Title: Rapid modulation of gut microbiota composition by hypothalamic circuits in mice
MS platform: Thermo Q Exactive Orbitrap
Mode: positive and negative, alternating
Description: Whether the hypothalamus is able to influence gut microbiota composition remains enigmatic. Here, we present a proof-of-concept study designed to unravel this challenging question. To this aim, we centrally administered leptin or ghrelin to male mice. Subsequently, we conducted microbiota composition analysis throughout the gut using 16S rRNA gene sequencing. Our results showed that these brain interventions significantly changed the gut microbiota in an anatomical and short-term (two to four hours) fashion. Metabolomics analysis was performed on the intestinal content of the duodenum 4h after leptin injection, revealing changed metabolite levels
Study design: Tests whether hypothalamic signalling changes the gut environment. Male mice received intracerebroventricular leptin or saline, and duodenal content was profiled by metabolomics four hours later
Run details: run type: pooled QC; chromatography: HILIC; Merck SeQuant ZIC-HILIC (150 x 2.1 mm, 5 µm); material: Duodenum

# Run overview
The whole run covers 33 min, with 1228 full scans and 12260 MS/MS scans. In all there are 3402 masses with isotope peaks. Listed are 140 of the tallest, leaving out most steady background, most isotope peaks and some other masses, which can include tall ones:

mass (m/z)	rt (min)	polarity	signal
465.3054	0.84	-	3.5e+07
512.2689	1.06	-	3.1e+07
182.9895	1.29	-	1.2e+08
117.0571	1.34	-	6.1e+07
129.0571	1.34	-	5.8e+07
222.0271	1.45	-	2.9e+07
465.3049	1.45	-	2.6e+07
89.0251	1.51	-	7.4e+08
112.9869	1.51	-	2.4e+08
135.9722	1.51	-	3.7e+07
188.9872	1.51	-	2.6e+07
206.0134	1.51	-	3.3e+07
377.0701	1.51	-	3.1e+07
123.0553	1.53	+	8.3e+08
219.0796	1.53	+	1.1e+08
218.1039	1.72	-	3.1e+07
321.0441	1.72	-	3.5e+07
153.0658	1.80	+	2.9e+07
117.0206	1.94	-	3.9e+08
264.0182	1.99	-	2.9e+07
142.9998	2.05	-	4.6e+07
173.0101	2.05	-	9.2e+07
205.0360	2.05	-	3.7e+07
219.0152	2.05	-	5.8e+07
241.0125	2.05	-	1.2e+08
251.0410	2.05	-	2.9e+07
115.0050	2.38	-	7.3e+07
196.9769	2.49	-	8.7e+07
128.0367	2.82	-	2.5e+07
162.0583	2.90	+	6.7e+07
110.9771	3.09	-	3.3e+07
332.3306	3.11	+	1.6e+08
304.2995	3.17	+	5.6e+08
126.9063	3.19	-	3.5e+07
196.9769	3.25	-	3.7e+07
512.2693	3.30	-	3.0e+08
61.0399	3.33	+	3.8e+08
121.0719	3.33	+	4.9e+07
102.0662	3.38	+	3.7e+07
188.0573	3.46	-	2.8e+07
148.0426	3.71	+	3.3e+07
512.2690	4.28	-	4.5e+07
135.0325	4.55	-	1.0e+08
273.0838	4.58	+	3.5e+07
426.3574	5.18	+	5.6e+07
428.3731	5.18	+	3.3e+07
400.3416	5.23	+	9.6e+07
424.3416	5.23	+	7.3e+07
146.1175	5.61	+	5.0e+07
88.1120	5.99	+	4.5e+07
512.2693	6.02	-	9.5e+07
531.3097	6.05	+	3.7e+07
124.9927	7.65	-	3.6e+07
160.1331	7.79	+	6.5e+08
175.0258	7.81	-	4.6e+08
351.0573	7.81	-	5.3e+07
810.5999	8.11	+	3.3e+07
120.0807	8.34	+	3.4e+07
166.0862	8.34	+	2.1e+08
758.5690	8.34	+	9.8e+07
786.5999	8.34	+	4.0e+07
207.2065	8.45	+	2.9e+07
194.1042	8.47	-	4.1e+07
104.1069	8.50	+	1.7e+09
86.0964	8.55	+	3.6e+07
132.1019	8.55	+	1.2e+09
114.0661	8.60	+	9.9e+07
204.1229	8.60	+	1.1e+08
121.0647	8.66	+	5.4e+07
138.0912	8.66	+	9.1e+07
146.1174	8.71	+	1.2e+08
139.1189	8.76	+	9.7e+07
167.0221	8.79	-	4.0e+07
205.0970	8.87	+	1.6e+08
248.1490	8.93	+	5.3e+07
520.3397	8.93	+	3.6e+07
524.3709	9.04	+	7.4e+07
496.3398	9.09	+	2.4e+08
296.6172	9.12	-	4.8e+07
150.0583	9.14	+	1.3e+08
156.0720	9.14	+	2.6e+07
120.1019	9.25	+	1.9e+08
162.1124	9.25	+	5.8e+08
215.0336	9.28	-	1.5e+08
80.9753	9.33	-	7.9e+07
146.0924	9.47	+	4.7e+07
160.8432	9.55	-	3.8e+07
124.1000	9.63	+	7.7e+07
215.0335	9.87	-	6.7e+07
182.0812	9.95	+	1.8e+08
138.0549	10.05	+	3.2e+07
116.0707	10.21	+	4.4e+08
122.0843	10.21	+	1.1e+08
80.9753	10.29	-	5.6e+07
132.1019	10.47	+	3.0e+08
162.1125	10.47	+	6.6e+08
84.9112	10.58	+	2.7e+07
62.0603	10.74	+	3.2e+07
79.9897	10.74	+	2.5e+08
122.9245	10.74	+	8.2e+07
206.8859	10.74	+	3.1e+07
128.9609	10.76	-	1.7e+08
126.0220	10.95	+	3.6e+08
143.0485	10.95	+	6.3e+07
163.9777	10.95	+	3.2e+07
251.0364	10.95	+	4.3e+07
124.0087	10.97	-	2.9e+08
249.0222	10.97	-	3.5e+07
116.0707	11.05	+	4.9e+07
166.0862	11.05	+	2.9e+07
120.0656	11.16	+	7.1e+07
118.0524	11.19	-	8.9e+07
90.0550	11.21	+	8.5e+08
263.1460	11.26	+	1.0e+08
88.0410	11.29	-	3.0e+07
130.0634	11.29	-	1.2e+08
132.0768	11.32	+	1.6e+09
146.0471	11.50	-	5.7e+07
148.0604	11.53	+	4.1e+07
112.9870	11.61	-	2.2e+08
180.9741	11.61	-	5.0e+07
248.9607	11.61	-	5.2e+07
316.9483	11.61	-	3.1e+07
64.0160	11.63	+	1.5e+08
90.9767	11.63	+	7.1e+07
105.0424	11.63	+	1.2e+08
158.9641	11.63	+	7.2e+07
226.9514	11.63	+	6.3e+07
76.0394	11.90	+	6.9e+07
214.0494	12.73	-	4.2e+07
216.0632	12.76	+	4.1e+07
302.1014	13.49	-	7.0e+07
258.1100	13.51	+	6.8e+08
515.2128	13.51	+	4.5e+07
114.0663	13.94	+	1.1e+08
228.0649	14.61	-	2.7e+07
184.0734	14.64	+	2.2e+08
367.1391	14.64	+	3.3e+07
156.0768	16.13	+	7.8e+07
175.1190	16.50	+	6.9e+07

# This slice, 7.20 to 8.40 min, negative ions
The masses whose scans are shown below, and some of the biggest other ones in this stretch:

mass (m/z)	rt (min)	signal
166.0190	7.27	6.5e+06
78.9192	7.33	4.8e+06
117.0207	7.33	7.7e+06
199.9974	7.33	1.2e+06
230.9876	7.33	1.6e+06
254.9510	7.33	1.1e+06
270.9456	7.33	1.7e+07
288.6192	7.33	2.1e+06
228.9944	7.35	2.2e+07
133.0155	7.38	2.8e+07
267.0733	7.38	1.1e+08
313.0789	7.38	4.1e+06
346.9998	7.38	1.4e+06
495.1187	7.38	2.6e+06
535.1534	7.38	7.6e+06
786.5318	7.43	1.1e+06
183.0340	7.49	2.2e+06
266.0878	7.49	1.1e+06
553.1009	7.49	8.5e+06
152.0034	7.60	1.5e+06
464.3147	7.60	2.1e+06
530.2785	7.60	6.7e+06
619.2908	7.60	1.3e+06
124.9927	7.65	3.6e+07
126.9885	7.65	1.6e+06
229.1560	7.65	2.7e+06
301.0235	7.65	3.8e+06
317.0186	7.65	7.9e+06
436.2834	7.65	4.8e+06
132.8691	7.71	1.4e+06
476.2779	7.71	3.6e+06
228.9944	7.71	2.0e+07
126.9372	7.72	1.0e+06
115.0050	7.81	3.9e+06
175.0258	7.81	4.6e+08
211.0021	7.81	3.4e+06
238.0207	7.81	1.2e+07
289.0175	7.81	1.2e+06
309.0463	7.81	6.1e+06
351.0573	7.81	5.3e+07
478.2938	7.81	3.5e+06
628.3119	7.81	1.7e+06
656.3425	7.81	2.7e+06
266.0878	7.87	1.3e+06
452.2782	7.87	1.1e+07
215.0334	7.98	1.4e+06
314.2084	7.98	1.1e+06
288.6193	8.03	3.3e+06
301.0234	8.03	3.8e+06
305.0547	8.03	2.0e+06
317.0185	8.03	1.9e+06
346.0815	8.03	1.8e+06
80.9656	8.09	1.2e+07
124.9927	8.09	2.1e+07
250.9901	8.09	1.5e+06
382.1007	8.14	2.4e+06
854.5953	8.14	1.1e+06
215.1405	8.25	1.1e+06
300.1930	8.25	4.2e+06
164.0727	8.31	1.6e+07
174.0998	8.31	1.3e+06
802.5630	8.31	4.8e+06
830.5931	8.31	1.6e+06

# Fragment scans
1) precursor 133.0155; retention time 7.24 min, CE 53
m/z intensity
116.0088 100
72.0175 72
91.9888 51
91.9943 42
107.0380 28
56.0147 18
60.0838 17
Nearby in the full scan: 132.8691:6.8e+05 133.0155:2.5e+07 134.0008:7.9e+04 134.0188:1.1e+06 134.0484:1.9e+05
Best ion formula, uncertain: C5HN4O-. A better scan would help confirm this. Much of the strong signal is not assigned to this ion.

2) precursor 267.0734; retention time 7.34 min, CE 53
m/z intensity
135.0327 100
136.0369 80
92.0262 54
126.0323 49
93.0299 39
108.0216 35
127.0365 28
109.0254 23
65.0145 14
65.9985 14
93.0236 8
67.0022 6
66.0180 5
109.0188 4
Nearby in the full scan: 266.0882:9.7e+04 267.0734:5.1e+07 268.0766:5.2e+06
[M-H]- of C10H12N4O5, probably Inosine, O=c1nc[nH]c2c1ncn2C1OC(CO)C(O)C1O. Class: Purine nucleosides.
Structure candidates for C10H12N4O5 [M-H]-, most likely first:
- Inosine, O=c1nc[nH]c2c1ncn2C1OC(CO)C(O)C1O, p=72%
- 2-(hydroxymethyl)-5-(7H-purin-6-yloxy)oxolane-3,4-diol, OCC1OC(Oc2ncnc3nc[nH]c23)C(O)C1O, p=4%
- something else, p=24%
Peak assignments:
- 135.0327 C7H5NO2-•
- 126.0323 C6H6O3-•
- 108.0216 C6H4O2-•
- 92.0262 C4H2N3-
- 65.9985 C3NO-
- 65.0145 C3HN2-

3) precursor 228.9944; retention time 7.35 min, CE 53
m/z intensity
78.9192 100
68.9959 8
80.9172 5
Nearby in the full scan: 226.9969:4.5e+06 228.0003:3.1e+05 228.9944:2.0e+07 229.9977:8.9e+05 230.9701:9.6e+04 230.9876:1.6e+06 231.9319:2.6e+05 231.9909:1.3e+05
The ion is C4H3F6O4-. A better scan would help confirm this. Much of the strong signal is not assigned to this ion.

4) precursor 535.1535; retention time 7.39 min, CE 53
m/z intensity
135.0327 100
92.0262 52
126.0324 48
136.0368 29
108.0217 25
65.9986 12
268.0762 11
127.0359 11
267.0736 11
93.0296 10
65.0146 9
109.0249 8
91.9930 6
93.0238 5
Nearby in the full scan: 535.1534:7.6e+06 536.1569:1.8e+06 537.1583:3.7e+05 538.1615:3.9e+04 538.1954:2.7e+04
Elutes with scan 2, and together they fit one molecule, C10H12N4O5, as [M-H]- there and [2M-H]- here. That would make the ion C20H23N8O10-.
Peak assignments:
- 267.0736 C10H11N4O5-
- 135.0327 C7H5NO2-•
- 126.0324 C6H6O3-•
- 108.0217 C6H4O2-•
- 92.0262 C4H2N3-
- 65.9986 C3NO-
- 65.0146 C3HN2-

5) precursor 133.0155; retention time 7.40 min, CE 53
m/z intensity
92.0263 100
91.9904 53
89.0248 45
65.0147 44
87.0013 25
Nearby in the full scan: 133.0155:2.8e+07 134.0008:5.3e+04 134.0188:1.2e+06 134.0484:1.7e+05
Best ion formula, uncertain: C5HN4O-. Much of the strong signal is not assigned to this ion.

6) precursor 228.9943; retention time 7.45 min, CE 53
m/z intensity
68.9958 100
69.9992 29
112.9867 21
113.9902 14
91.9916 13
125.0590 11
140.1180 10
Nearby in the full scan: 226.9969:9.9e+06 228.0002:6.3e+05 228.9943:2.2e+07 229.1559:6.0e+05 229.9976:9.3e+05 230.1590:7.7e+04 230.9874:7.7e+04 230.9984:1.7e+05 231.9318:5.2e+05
The ion is C4H3F6O4-. Class: Organooxygen compounds. A better scan would help confirm this.
Peak assignments:
- 68.9958 CF3-

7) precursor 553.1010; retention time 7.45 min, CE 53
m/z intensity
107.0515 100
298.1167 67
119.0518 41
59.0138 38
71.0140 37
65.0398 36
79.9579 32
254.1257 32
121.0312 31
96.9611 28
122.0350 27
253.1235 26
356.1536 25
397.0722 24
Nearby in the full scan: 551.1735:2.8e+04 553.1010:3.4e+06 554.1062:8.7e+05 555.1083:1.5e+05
Best ion formula, uncertain: C24H25O13S-.

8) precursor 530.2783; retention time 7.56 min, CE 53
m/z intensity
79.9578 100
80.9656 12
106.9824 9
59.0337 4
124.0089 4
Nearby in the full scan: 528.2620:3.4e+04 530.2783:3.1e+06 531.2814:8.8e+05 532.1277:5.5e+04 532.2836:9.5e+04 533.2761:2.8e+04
Likely formula C26H45NO8S ([M-H]-, ion C26H44NO8S-). Class: Steroids and steroid derivatives.
Peak assignments:
- 80.9656 HO3S-

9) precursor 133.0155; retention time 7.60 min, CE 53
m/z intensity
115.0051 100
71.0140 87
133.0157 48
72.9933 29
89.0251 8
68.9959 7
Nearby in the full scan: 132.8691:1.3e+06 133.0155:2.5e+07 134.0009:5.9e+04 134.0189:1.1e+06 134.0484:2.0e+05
Best ion formula, uncertain: C5HN4O-. A better scan would help confirm this.

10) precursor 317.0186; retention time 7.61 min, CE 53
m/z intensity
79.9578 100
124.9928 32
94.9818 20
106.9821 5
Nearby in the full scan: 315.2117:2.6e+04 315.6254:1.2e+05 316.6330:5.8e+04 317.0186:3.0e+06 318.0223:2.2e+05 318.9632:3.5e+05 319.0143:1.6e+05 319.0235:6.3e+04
Likely inorganic or metal-containing ion.

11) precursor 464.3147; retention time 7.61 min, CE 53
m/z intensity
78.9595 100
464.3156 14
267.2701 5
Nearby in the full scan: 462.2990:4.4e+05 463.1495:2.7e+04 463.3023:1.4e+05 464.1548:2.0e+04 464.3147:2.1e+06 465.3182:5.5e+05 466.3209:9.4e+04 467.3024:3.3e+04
Likely formula C23H48NO6P ([M-H]-, ion C23H47NO6P-).
Peak assignments:
- 464.3156 C23H47NO6P- precursor
- 267.2701 C18H35O-
- 78.9595 O3P-

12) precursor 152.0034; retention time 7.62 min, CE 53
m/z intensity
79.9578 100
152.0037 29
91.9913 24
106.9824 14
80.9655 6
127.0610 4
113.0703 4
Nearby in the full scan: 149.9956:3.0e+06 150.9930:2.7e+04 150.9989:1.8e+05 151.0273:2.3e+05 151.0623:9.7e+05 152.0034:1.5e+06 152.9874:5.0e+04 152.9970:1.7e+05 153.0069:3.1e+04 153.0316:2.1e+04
Likely inorganic or metal-containing ion.

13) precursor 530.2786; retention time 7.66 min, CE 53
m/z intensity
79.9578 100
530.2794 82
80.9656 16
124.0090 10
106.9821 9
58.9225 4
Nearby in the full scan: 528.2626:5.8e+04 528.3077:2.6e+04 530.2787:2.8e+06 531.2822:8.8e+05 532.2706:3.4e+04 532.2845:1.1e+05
Likely formula C26H45NO8S ([M-H]-, ion C26H44NO8S-). Class: Steroids and steroid derivatives.
Peak assignments:
- 530.2794 C26H44NO8S- precursor
- 80.9656 HO3S-

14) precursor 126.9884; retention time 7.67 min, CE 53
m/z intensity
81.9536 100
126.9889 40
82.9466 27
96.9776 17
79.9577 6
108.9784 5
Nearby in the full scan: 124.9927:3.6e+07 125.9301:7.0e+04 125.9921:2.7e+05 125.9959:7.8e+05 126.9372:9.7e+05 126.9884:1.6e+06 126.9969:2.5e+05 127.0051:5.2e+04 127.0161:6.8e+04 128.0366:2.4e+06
Likely inorganic or metal-containing ion.

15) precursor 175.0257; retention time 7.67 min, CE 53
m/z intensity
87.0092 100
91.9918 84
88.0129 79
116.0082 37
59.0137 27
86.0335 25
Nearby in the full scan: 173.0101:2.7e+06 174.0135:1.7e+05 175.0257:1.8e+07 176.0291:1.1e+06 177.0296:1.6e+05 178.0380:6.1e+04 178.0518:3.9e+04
Possibly a dimer of the ion at 87.0092. Fragments with one fitting formula: 87.0092 C3H3O3-, 59.0137 C2H3O2-.

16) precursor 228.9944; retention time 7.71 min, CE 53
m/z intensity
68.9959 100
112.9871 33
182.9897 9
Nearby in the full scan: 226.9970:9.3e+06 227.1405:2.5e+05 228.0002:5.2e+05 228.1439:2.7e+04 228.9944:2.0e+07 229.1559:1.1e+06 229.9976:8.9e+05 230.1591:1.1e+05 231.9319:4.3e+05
Best ion formula, uncertain: C4H3F6O4-.
Peak assignments:
- 182.9897 C3HF6O2- (CH2O2 lost)
- 68.9959 CF3-

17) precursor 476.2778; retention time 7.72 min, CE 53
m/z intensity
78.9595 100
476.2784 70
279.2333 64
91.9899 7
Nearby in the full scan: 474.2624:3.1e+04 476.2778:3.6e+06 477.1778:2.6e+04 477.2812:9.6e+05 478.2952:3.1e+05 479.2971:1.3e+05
Tentatively the lipid LPE 18:2 (C23H44NO7P, [M-H]-).
Peak assignments:
- 476.2784 C23H43NO7P- precursor
- 279.2333 C18H31O2-
- 78.9595 O3P-

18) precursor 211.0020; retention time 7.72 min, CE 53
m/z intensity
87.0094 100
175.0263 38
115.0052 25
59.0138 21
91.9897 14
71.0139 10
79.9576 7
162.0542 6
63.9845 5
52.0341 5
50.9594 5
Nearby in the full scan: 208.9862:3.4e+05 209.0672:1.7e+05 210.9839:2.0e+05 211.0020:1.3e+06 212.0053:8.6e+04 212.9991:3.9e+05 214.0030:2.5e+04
Best ion formula, uncertain: C6H8ClO6-.
Structure candidates for C6H8O6 [M+Cl]-, most likely first:
- Ascorbic acid, O=C1OC(C(O)CO)C(O)=C1O, p=38%
- something else, p=62%
Peak assignments:
- 87.0094 C3H3O3-
- 71.0139 C3H3O2-
- 59.0138 C2H3O2-

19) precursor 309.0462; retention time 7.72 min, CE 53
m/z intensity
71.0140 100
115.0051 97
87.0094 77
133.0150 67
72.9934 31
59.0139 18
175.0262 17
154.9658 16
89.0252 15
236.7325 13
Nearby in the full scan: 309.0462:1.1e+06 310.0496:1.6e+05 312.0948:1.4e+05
Likely formula C10H14O11 ([M-H]-, ion C10H13O11-).
Structure candidates for C10H14O11 [M-H]-, most likely first:
- O=C(CC(O)C(=O)O)OC1OC(C(=O)O)C(O)C(O)C1O (in silico), p=7%
- O=C(O)CC(O)C(=O)OC1OC(C(=O)O)C(O)C(O)C1O (in silico), p=3%
- something else, p=90%
Peak assignments:
- 133.0150 C4H5O5-
- 89.0252 C3H5O3-
- 87.0094 C3H3O3-
- 72.9934 C2HO3-
- 71.0140 C3H3O2-
- 59.0139 C2H3O2-

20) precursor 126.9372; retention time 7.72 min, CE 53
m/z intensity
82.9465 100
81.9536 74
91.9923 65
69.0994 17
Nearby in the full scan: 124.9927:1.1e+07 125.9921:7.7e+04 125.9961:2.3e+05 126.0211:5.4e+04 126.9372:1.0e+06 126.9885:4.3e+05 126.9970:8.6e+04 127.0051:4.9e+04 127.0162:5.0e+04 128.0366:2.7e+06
Likely inorganic or metal-containing ion.

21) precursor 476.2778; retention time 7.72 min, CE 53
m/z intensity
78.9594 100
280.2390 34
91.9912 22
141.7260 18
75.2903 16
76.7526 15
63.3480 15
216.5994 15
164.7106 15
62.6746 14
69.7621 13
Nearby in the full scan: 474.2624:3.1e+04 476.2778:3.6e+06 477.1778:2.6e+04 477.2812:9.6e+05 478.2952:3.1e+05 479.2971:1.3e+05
The ion is C23H43NO7P-. A better scan would help confirm this.

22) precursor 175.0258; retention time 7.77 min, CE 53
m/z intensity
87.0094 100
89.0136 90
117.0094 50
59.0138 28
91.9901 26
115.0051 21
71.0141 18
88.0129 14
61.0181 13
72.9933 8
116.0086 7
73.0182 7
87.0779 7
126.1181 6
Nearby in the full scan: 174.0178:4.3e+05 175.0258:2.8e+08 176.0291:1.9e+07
Comes out with scan 18, and together they fit one molecule, C6H8O6, as [M+Cl]- there and [M-H]- here. So this ion is probably C6H7O6-.

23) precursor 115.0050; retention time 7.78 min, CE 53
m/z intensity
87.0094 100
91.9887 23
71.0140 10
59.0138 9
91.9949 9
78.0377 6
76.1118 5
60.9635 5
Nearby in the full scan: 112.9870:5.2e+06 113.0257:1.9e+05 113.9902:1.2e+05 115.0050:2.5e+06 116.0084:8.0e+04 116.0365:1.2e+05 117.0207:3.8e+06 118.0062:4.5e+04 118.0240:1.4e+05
Precursor loses CO to 87.0094. Fragments with one fitting formula: 71.0140 C3H3O2-, 59.0138 C2H3O2-.

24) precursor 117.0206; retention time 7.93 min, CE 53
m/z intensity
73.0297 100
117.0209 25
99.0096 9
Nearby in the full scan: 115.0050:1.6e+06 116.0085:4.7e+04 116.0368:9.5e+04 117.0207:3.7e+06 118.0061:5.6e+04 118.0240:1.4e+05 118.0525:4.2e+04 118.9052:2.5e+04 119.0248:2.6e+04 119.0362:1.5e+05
Best ion formula, uncertain: C5HN4-. Another ion of the same compound would help confirm this.

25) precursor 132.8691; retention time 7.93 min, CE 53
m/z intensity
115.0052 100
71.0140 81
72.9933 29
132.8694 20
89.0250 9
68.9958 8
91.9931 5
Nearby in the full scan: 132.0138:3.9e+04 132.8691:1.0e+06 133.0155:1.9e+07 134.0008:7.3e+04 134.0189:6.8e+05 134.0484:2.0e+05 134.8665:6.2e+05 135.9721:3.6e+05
Not annotated. The spectrum may be mixed.

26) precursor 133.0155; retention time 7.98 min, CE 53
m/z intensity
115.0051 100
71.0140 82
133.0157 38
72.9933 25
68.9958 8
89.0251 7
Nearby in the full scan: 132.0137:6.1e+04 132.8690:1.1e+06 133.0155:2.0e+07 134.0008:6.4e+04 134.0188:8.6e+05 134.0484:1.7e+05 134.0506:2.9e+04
Best ion formula, uncertain: C5HN4O-. A better scan would help confirm this.

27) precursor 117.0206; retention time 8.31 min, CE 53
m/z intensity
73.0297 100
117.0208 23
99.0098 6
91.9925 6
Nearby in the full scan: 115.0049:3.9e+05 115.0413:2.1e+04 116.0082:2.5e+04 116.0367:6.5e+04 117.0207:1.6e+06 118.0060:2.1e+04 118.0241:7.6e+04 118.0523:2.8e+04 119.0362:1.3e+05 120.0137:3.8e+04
The ion is C5HN4-. Another ion of the same compound would help confirm this.

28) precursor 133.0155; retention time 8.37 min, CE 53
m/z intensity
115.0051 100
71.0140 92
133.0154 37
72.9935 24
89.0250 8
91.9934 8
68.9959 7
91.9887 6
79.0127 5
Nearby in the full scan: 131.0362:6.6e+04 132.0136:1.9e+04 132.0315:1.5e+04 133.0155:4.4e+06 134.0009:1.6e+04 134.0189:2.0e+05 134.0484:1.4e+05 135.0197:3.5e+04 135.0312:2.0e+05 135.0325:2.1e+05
Best ion formula, uncertain: C5HN4O-. A better scan would help confirm this.

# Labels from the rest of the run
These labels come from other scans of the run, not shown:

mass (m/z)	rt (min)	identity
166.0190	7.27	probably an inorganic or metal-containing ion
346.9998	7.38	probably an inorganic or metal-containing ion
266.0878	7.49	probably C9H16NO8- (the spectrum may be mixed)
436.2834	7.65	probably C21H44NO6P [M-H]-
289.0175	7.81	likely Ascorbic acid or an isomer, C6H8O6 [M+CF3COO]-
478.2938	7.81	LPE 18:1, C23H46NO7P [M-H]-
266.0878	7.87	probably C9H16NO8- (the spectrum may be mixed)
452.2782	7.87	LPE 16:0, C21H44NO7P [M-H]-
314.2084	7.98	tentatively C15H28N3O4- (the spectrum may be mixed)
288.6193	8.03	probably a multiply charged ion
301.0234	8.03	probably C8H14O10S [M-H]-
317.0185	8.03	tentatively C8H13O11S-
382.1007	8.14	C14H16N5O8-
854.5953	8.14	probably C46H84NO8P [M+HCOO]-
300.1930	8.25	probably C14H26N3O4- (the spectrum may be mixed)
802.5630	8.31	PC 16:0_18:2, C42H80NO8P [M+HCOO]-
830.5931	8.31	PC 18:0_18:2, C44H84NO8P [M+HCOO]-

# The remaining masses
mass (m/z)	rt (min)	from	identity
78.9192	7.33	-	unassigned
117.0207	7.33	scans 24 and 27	tentatively C5HN4-
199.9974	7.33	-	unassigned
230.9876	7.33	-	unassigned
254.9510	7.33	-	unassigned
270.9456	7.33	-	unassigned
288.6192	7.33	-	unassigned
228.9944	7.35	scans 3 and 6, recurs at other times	probably C4H3F6O4- (the spectrum may be mixed) (perhaps background, or a peak's tail)
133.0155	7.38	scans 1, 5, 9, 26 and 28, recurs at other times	tentatively C5HN4O- (the spectrum may be mixed) (perhaps background, or a peak's tail)
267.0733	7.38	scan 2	likely Inosine, C10H12N4O5 [M-H]-
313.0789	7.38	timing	probably [M+HCOO]- of the molecule that gives 267.0733 (likely Inosine)
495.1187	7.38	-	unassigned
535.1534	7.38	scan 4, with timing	probably [2M-H]- of the molecule that gives 267.0733 (likely Inosine)
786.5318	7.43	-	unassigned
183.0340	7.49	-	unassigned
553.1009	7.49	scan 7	tentatively C24H25O13S-
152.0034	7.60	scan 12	probably an inorganic or metal-containing ion
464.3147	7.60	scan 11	probably C23H48NO6P [M-H]-
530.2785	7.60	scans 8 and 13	probably C26H45NO8S [M-H]-
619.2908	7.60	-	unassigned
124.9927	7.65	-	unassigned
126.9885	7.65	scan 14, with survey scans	probably an isotope peak of 124.9927
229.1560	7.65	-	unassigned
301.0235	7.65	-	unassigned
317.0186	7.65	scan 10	probably an inorganic or metal-containing ion
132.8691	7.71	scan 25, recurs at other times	unassigned (perhaps background, or a peak's tail)
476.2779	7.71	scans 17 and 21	tentatively LPE 18:2, C23H44NO7P [M-H]-
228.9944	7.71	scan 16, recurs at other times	tentatively C4H3F6O4- (perhaps background, or a peak's tail)
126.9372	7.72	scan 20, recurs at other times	probably an inorganic or metal-containing ion (perhaps background, or a peak's tail)
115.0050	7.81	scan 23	unassigned
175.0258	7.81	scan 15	unassigned
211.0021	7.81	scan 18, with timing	probably [M+Cl]- of the molecule that gives 289.0175 (likely Ascorbic acid or an isomer)
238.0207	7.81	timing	probably [M+NO3]- of the molecule that gives 289.0175 (likely Ascorbic acid or an isomer)
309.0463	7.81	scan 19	probably C10H14O11 [M-H]-
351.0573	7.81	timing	probably [2M-H]- of the molecule that gives 289.0175 (likely Ascorbic acid or an isomer)
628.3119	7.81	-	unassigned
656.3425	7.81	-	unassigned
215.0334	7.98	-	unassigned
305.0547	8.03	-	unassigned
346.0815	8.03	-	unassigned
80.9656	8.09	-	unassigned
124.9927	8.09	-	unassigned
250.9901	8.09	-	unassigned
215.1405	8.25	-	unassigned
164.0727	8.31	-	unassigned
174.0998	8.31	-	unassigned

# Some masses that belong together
- At 7.38 min, 3 masses probably come from one molecule, likely Inosine (C10H12N4O5): 267.0733 [M-H]-, 313.0789 [M+HCOO]- and 535.1534 [2M-H]-.
- At 7.81 min, 4 masses probably come from one molecule, likely Ascorbic acid or an isomer (C6H8O6): 289.0175 [M+CF3COO]-, 211.0021 [M+Cl]-, 238.0207 [M+NO3]- and 351.0573 [2M-H]-.